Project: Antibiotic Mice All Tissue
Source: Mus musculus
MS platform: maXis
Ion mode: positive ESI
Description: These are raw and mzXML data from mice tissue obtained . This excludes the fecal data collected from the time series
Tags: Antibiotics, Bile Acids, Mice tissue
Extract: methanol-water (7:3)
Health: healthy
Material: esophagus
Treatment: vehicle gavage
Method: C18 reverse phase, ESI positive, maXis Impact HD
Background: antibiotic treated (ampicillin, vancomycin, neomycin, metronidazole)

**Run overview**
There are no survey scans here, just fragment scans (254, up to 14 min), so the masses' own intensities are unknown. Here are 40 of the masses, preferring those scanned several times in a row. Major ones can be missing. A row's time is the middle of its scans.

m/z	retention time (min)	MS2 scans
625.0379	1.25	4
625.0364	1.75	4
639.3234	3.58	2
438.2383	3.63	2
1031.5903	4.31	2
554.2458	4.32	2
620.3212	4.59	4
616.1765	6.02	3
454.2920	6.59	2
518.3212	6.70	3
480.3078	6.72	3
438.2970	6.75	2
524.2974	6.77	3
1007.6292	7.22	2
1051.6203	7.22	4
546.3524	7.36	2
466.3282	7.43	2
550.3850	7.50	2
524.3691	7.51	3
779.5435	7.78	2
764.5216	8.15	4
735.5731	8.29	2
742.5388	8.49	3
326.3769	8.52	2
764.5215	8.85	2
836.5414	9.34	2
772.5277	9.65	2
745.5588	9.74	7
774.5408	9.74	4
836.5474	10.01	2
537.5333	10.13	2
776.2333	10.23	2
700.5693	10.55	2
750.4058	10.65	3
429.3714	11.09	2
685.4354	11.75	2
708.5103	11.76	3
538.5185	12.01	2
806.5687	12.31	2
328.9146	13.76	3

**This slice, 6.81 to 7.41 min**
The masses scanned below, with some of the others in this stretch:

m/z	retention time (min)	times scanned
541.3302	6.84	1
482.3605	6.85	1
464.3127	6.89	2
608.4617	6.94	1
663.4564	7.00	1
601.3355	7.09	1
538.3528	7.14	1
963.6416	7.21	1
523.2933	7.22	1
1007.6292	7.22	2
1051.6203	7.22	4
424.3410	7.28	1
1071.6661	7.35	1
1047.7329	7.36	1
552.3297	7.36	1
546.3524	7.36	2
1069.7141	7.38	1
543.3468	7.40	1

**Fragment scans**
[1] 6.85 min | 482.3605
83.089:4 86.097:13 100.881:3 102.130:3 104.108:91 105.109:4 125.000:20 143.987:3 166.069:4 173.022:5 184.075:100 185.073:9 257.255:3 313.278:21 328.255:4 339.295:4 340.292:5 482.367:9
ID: The ion is C24H53NO6P+. A better scan would help confirm this.

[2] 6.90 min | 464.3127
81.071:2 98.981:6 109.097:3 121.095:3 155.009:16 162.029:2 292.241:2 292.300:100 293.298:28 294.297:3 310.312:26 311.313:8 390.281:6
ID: Likely the lipid LPE O-18:2 (C23H46NO6P, [M+H]+). A better scan would help confirm this.
Assigned peaks:
  155.009 C3H8O5P+
  292.300 C20H38N+

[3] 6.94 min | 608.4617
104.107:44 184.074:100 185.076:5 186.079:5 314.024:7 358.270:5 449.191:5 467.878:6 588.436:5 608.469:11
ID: Likely the lipid LPC 24:0 (C32H66NO7P, [M+H]+).
Assigned peaks:
  104.107 C5H14NO+
  608.469 C32H67NO7P+ precursor

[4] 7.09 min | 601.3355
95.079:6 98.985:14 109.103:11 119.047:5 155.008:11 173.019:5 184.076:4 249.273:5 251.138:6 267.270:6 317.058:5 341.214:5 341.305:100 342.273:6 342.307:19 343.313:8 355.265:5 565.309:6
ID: The ion is C27H54O12P+. A better scan would help confirm this.

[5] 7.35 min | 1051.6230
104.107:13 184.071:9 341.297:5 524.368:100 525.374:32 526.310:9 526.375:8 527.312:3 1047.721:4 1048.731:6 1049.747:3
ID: Ion formula probably C48H97N2O18P2+. A better scan would help confirm this. Some main peaks are unassigned, so the spectrum may be mixed.

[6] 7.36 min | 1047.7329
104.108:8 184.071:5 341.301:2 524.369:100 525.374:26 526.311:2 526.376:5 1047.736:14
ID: The ion is C52H109N2O14P2+. Some main peaks are unassigned, so the spectrum may be mixed.

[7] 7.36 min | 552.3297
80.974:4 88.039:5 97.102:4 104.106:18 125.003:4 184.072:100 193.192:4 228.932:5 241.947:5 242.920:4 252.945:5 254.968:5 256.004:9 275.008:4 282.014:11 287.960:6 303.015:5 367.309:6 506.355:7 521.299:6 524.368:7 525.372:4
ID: Ion C26H51NO9P+, likely [M+H]+ of C26H50NO9P; structure open.
Assigned peaks:
  80.974 H2O3P+
  88.039 C3H6NO2+
  104.106 C5H14NO+

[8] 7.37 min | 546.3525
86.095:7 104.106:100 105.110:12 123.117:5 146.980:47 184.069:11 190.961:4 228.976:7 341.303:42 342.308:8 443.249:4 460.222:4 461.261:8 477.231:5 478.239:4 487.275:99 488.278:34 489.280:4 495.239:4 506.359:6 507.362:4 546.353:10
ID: Tentatively the lipid LPC 18:0 (C26H54NO7P, [M+Na]+).

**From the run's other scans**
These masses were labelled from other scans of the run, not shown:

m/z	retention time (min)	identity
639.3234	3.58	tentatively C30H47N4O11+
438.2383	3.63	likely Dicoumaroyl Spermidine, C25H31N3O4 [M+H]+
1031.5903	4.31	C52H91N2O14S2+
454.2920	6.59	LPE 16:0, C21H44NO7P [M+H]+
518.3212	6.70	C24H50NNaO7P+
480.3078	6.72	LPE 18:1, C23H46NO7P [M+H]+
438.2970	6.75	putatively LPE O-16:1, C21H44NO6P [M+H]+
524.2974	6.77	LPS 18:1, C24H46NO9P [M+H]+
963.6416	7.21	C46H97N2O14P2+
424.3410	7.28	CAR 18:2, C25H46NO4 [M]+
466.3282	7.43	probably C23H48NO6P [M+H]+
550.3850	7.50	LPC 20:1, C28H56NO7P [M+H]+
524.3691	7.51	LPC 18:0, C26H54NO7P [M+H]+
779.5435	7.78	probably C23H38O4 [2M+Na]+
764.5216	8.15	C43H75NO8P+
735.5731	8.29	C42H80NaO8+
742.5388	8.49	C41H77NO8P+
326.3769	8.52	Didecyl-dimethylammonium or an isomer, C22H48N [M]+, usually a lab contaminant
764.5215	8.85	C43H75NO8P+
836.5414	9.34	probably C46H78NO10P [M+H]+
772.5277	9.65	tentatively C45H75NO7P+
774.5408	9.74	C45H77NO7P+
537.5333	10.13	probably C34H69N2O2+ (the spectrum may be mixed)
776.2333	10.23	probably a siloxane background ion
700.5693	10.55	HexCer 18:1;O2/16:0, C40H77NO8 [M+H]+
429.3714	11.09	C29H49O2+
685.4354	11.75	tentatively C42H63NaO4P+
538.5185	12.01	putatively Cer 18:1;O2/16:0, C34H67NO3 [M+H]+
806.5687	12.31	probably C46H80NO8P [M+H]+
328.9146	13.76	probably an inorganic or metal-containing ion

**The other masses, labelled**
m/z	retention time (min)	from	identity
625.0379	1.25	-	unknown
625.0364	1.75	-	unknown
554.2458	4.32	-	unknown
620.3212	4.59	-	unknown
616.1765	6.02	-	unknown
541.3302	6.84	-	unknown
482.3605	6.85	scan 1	probably C24H53NO6P+
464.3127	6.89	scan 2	likely LPE O-18:2, C23H46NO6P [M+H]+
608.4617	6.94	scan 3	likely LPC 24:0, C32H66NO7P [M+H]+
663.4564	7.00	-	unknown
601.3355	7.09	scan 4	probably C27H54O12P+
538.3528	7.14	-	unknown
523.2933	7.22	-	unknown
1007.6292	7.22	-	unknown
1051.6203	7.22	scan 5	tentatively C48H97N2O18P2+ (the spectrum may be mixed)
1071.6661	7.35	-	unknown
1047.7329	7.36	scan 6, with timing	probably [2M+H]+ of the molecule that gives 546.3524 (tentatively LPC 18:0)
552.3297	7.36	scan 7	probably C26H50NO9P [M+H]+
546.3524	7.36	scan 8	tentatively LPC 18:0, C26H54NO7P [M+Na]+
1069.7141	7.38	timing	probably [2M+Na]+ of the molecule that gives 546.3524 (tentatively LPC 18:0)
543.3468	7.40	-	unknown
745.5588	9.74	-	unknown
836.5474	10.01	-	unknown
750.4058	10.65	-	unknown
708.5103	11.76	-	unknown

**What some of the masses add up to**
- At 7.36 min, 3 masses probably come from one molecule, tentatively LPC 18:0 (C26H54NO7P): 546.3524 [M+Na]+, 1047.7329 [2M+H]+ and 1069.7141 [2M+Na]+.